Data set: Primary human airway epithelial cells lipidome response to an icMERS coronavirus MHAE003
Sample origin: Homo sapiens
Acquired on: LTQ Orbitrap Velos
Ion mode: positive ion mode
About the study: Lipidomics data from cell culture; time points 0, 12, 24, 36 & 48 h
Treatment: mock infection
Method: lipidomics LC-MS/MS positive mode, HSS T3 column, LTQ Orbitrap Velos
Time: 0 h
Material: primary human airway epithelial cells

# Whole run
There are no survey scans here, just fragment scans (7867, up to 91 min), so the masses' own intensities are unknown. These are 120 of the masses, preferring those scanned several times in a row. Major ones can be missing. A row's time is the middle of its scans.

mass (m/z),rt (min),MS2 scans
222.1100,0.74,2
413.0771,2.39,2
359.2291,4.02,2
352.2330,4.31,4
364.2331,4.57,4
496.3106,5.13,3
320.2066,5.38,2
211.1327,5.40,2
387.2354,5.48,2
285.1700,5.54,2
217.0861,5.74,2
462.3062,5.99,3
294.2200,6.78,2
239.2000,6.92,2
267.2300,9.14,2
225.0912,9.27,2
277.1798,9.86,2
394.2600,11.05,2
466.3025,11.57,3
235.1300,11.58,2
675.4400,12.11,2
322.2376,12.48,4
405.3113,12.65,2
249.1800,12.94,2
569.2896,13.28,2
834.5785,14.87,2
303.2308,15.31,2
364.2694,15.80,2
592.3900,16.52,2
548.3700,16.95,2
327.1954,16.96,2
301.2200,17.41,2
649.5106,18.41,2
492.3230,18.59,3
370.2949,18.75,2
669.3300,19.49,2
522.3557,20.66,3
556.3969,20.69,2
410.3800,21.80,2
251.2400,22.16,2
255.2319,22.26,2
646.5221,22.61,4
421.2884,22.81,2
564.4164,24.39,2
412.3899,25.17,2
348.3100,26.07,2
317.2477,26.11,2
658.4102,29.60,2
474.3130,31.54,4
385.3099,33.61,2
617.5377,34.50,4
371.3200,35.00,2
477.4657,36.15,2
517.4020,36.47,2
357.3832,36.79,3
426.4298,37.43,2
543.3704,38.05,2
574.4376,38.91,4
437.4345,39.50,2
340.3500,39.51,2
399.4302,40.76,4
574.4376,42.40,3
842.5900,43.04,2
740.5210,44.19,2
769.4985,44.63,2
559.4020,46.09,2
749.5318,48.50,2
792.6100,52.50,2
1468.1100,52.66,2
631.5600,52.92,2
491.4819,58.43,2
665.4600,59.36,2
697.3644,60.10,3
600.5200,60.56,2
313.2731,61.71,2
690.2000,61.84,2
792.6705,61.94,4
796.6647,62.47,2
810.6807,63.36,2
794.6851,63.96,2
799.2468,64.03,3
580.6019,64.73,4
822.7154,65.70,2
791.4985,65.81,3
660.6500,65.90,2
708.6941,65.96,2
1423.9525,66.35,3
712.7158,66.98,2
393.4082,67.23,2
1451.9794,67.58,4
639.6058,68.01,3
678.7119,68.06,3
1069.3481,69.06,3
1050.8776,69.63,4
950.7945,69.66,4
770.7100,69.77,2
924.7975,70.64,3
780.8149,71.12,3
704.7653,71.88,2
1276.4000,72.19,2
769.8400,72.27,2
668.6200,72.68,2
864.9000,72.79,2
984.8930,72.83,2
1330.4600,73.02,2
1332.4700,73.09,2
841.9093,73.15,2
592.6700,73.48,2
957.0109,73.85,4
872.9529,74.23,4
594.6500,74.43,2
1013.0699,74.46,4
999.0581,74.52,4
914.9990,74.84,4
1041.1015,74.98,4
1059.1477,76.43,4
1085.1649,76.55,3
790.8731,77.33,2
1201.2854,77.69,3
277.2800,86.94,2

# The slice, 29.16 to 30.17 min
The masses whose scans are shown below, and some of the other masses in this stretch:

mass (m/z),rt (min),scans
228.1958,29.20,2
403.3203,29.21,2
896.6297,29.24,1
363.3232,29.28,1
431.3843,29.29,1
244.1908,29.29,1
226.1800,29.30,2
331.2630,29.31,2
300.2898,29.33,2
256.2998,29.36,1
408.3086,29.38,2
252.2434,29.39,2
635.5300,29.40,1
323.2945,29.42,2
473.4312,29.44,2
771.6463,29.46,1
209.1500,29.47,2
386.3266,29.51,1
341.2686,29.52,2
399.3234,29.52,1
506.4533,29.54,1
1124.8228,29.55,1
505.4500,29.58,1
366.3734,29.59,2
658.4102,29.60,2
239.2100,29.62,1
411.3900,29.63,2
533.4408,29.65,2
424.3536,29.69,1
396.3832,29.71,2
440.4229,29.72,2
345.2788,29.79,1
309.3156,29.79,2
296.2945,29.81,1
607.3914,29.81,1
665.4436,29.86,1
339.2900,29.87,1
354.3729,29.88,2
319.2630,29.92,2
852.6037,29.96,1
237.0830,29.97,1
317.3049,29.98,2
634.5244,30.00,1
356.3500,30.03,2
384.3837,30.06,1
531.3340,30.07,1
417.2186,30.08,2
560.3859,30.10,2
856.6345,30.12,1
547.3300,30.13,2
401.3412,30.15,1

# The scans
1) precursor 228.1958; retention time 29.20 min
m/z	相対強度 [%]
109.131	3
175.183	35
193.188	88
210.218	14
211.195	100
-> Ion formula probably C13H26NO2+. Much of the strong signal is not assigned to this ion.

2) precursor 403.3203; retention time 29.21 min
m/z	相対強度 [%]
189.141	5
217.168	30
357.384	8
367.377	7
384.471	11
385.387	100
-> Ion formula probably C26H43O3+. A better scan would help confirm this. Much of the strong signal is not assigned to this ion.

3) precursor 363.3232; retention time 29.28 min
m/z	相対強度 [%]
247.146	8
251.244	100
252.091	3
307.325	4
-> Ion formula probably C22H44NaO2+. This ion alone may not settle the call. Much of the strong signal is not assigned to this ion.

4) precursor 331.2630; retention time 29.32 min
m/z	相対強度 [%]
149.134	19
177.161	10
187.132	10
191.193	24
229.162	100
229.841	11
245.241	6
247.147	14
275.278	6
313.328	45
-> Ion formula probably C22H35O2+. Much of the strong signal is not assigned to this ion.

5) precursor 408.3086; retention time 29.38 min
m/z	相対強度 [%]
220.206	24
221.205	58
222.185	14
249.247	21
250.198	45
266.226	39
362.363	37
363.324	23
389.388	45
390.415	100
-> Ion formula probably C24H42NO4+. A better scan would help confirm this. Much of the strong signal is not assigned to this ion.

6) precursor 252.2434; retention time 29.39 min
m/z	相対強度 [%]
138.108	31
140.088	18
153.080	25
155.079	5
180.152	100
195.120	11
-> The ion is C15H30N3+. A better scan would help confirm this. Much of the strong signal is not assigned to this ion.

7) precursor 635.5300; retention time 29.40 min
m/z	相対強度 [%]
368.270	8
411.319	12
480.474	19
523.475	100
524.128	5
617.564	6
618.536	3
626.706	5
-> Reads as inorganic or metal-containing ion. A better scan would help confirm this. (p = 0.78)

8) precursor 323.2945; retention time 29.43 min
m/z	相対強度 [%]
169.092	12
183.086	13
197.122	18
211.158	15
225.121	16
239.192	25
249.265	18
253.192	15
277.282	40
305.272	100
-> The ion is C21H39O2+. A better scan would help confirm this. Much of the strong signal is not assigned to this ion.

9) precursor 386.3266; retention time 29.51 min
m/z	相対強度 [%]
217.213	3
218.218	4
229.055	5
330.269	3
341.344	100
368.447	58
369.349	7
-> Ion formula probably C22H44NO4+. A better scan would help confirm this. Much of the strong signal is not assigned to this ion.

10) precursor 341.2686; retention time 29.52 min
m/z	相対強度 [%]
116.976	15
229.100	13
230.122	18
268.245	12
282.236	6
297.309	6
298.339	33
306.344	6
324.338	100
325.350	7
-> Ion formula probably C20H37O4+. This ion alone may not settle the call. Much of the strong signal is not assigned to this ion.

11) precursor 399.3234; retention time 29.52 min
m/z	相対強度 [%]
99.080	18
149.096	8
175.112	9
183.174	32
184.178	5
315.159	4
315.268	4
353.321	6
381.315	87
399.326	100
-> Ion formula probably C27H43O2+. (p = 0.80).
Peaks: 99.080 C6H11O+; 149.096 C10H13O+; 175.112 C12H15O+; 183.174 C12H23O+; 315.268 C22H35O+; 353.321 C26H41+; 381.315 C27H41O+; 399.326 C27H43O2+ (precursor)

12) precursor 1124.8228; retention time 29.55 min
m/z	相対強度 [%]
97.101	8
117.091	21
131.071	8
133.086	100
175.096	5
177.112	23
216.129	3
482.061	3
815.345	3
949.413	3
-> Ion formula probably C56H118NO20+. (p = 0.66).
Peaks: 97.101 C7H13+; 117.091 C6H13O2+; 131.071 C6H11O3+; 133.086 C6H13O3+; 175.096 C8H15O4+; 177.112 C8H17O4+
Ranked candidates for C56H114O20 [M+NH4]+: CCCCCCCCCCCCCCCCCCOCCOCCOCCOCCOCCOCCOCCOCCOCCOCCOCCOCCOCCOCCOCCOCCOCCOCCOCCO, p=0.45; not listed, p=0.55

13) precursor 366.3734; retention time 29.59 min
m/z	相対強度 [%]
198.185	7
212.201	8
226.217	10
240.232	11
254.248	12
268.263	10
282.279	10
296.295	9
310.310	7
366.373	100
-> Tentatively the lipid FA 18:1 amide of hexylamine (C24H47NO, [M+H]+). (p = 0.52).
Peaks: 198.185 C12H24NO+; 212.201 C13H26NO+; 226.217 C14H28NO+; 240.232 C15H30NO+; 254.248 C16H32NO+; 268.263 C17H34NO+; 282.279 C18H36NO+; 296.295 C19H38NO+; 310.310 C20H40NO+; 366.373 C24H48NO+ (precursor)

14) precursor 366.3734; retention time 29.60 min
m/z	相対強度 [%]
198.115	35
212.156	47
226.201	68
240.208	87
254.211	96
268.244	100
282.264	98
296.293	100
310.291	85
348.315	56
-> The ion is C24H48NO+. A better scan would help confirm this. Much of the strong signal is not assigned to this ion.

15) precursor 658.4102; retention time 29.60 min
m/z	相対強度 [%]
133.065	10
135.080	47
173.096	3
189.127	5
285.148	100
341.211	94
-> Likely formula C41H52O6 ([M+NH4]+, ion C41H56NO6+). (p = 0.87).
Peaks: 133.065 C9H9O+; 135.080 C9H11O+; 189.127 C13H17O+; 285.148 C18H21O3+; 341.211 C22H29O3+
Ranked candidates for C41H52O6 [M+NH4]+: CC(C)(C)c1ccc(OCC(O)COc2ccc(C(C)(C)c3ccc(OCC(O)COc4ccc(C(C)(C)C)cc4)cc3)cc2)cc1 (in silico), p=0.22; not listed, p=0.78

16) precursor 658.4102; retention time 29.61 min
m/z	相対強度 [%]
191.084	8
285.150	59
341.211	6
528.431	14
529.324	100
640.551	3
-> Ion formula probably C41H56NO6+. A better scan would help confirm this. Much of the strong signal is not assigned to this ion.

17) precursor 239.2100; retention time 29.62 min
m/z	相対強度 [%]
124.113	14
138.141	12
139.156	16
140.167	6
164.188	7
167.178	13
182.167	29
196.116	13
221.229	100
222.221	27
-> The ion is C14H27N2O+. A better scan would help confirm this. Much of the strong signal is not assigned to this ion.

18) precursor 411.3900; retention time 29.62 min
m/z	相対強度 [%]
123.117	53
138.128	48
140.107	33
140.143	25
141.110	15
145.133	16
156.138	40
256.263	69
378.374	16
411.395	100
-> Fragments with one fitting formula: 140.143 C9H18N+, 138.128 C9H16N+, 123.117 C9H15+. No formula scored well. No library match.

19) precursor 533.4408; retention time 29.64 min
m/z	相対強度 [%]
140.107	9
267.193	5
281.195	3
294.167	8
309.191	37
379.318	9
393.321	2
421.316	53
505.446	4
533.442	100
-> Formula candidates: C31H57N4O3+ 0.27. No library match.

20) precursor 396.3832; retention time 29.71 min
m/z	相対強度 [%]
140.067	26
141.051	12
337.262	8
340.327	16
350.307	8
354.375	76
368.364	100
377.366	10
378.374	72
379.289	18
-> Ion formula probably C25H50NO2+. (p = 0.84).
Peaks: 354.375 C23H48NO+; 378.374 C25H48NO+

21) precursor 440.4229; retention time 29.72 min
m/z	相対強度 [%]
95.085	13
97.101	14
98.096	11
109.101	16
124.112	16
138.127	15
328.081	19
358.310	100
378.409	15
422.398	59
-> Fragments with one fitting formula: 138.127 C9H16N+, 124.112 C8H14N+, 109.101 C8H13+, 98.096 C6H12N+, 97.101 C7H13+, 95.085 C7H11+. No formula scored well. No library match.

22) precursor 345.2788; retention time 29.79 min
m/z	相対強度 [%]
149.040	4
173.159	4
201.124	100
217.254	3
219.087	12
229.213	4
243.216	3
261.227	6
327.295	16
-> The ion is C23H37O2+. A better scan would help confirm this. Much of the strong signal is not assigned to this ion.

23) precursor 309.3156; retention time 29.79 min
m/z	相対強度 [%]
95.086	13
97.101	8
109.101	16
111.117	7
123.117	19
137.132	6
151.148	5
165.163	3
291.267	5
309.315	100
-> The ion is C21H41O+. (p = 1.00).
Peaks: 95.086 C7H11+; 97.101 C7H13+; 109.101 C8H13+; 111.117 C8H15+; 123.117 C9H15+; 137.132 C10H17+; 151.148 C11H19+; 165.163 C12H21+; 309.315 C21H41O+ (precursor)

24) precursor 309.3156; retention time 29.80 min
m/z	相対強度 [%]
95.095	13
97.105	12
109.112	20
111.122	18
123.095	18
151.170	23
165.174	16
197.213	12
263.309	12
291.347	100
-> The ion is C21H41O+. A better scan would help confirm this. Much of the strong signal is not assigned to this ion.

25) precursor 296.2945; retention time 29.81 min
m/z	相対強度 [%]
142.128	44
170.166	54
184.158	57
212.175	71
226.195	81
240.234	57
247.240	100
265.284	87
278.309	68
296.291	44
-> Ion formula probably C19H38NO+. Much of the strong signal is not assigned to this ion.

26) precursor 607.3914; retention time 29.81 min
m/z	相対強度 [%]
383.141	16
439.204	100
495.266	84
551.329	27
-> Likely formula C38H55O4P ([M+H]+, ion C38H56O4P+). (p = 0.88). Class: Organic phosphoric acids and derivatives.
Peaks: 383.141 C22H24O4P+; 439.204 C26H32O4P+; 495.266 C30H40O4P+; 551.329 C34H48O4P+
Ranked candidates for C38H55O4P [M+H]+: CC(C)(C)c1ccc(OP(=O)(Oc2ccc(C(C)(C)C)cc2C(C)(C)C)Oc2ccc(C(C)(C)C)cc2C(C)(C)C)cc1 (in silico), p=0.16; (2-tert-butylphenyl) bis(2,4-ditert-butylphenyl) phosphate, CC(C)(C)c1ccc(OP(=O)(Oc2ccccc2C(C)(C)C)Oc2ccc(C(C)(C)C)cc2C(C)(C)C)c(C(C)(C)C)c1, p=0.04; not listed, p=0.80

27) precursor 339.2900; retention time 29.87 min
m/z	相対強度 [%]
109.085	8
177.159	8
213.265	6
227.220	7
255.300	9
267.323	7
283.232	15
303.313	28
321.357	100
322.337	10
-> Ion formula probably C21H39O3+. A better scan would help confirm this. Much of the strong signal is not assigned to this ion.

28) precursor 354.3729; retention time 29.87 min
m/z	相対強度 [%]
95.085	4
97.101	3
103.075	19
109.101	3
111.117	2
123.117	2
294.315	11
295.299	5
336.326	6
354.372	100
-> Ion formula probably C23H48NO+. (p = 0.51).
Peaks: 95.085 C7H11+; 97.101 C7H13+; 109.101 C8H13+; 111.117 C8H15+; 123.117 C9H15+; 294.315 C20H40N+; 295.299 C20H39O+; 354.372 C23H48NO+ (precursor)

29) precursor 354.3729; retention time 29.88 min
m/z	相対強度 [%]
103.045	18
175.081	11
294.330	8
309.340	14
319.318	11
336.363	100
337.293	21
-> Ion formula probably C23H48NO+. (p = 0.85).
Peaks: 336.363 C23H46N+

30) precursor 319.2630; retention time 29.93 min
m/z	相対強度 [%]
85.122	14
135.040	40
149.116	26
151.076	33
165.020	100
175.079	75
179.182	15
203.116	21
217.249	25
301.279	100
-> Ion formula probably C21H35O2+. Much of the strong signal is not assigned to this ion.

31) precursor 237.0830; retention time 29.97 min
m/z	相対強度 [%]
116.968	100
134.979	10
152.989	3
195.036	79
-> Reads as inorganic or metal-containing ion. (p = 0.93)

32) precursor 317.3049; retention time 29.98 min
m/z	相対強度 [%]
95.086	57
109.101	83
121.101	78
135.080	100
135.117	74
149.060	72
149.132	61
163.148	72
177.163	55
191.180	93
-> Ion formula probably C19H41O3+.

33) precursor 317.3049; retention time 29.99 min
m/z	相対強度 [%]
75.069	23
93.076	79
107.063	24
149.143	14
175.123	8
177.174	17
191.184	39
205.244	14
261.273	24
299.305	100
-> Ion formula probably C19H41O3+. A better scan would help confirm this. Much of the strong signal is not assigned to this ion.

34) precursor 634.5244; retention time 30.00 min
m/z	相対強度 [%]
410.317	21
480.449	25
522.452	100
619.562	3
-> Reads as inorganic or metal-containing ion. A better scan would help confirm this. (p = 0.78)

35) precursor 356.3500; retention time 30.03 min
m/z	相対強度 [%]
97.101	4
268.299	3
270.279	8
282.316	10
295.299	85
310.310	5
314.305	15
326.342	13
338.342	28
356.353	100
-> Neutral losses: H2O to 338.342, CH2O to 326.342, C3H6 to 314.305. Formula candidates: C22H46NO2+ 0.89. If right, neutral C22H45NO2, [M+H]+. Under C22H46NO2+: assigned product ions: 338.342 C22H44NO+, 326.342 C21H44NO+, 314.305 C19H40NO2+, 310.310 C20H40NO+, 295.299 C20H39O+, 282.316 C19H40N+, 270.279 C17H36NO+, 268.299 C18H38N+, 97.101 C7H13+. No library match.

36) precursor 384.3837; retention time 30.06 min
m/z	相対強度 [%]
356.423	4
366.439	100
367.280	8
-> The ion is C24H50NO2+. Much of the strong signal is not assigned to this ion.

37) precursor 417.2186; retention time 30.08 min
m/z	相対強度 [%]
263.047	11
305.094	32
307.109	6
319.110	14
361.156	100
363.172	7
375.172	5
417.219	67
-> Neutral losses: C4H8 to 361.156. Formula candidates: C24H34O4P+ 0.19. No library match.

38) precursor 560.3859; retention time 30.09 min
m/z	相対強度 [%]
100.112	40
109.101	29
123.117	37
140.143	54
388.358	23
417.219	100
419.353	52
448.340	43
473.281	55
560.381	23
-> Fragments with one fitting formula: 140.143 C9H18N+, 123.117 C9H15+, 109.101 C8H13+, 100.112 C6H14N+. Formula candidates: C33H55NO4P+ 0.16. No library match.

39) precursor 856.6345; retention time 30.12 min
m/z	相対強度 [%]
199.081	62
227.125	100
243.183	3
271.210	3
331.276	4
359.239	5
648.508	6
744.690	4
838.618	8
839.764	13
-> Ion formula probably C44H90NO14+. A better scan would help confirm this. Much of the strong signal is not assigned to this ion.

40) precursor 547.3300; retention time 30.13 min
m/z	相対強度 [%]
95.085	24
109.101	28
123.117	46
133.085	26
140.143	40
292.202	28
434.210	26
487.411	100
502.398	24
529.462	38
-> Fragments with one fitting formula: 140.143 C9H18N+, 123.117 C9H15+, 109.101 C8H13+, 95.085 C7H11+. No formula scored well. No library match.

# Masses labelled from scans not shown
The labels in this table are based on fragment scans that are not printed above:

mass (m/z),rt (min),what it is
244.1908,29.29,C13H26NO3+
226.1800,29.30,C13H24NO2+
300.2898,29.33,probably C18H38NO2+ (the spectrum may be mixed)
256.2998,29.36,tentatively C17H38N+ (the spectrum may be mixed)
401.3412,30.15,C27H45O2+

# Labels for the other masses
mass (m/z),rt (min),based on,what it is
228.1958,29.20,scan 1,tentatively C13H26NO2+ (the spectrum may be mixed)
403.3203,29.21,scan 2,tentatively C26H43O3+ (the spectrum may be mixed)
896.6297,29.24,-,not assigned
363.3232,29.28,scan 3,tentatively C22H44NaO2+ (the spectrum may be mixed)
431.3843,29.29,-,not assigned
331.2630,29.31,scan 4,tentatively C22H35O2+ (the spectrum may be mixed)
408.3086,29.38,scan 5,tentatively C24H42NO4+ (the spectrum may be mixed)
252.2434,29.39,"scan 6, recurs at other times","probably C15H30N3+ (the spectrum may be mixed) (perhaps background, or a peak's tail)"
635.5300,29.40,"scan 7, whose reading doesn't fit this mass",not assigned
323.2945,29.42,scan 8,probably C21H39O2+ (the spectrum may be mixed)
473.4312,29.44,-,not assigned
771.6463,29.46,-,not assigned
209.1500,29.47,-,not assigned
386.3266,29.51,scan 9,tentatively C22H44NO4+ (the spectrum may be mixed)
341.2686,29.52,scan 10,tentatively C20H37O4+ (the spectrum may be mixed)
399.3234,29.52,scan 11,tentatively C27H43O2+
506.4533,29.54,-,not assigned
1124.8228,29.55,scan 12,tentatively C56H118NO20+
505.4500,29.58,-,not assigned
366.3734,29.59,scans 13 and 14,"tentatively FA 18:1 amide of hexylamine, C24H47NO [M+H]+, usually a lab contaminant"
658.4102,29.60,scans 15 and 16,probably C41H52O6 [M+NH4]+
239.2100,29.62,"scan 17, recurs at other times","probably C14H27N2O+ (the spectrum may be mixed) (perhaps background, or a peak's tail)"
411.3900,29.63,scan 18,not assigned
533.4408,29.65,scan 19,not assigned
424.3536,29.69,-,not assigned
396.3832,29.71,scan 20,tentatively C25H50NO2+
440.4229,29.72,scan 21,not assigned
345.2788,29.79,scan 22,probably C23H37O2+ (the spectrum may be mixed)
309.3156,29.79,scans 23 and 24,C21H41O+
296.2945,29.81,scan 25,tentatively C19H38NO+ (the spectrum may be mixed)
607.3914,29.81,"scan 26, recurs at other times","probably C38H55O4P [M+H]+ (perhaps background, or a peak's tail)"
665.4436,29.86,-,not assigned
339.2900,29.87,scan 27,tentatively C21H39O3+ (the spectrum may be mixed)
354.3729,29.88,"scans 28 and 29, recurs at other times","tentatively C23H48NO+ (perhaps background, or a peak's tail)"
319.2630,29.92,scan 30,tentatively C21H35O2+ (the spectrum may be mixed)
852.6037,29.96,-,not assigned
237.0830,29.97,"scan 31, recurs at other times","probably an inorganic or metal-containing ion (perhaps background, or a peak's tail)"
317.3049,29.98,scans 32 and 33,tentatively C19H41O3+
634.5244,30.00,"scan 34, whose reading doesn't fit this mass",not assigned
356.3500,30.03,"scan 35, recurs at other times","not assigned (perhaps background, or a peak's tail)"
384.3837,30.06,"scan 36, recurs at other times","probably C24H50NO2+ (the spectrum may be mixed) (perhaps background, or a peak's tail)"
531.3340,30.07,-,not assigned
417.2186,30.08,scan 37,not assigned
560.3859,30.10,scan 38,not assigned
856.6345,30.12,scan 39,tentatively C44H90NO14+ (the spectrum may be mixed)
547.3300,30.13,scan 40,not assigned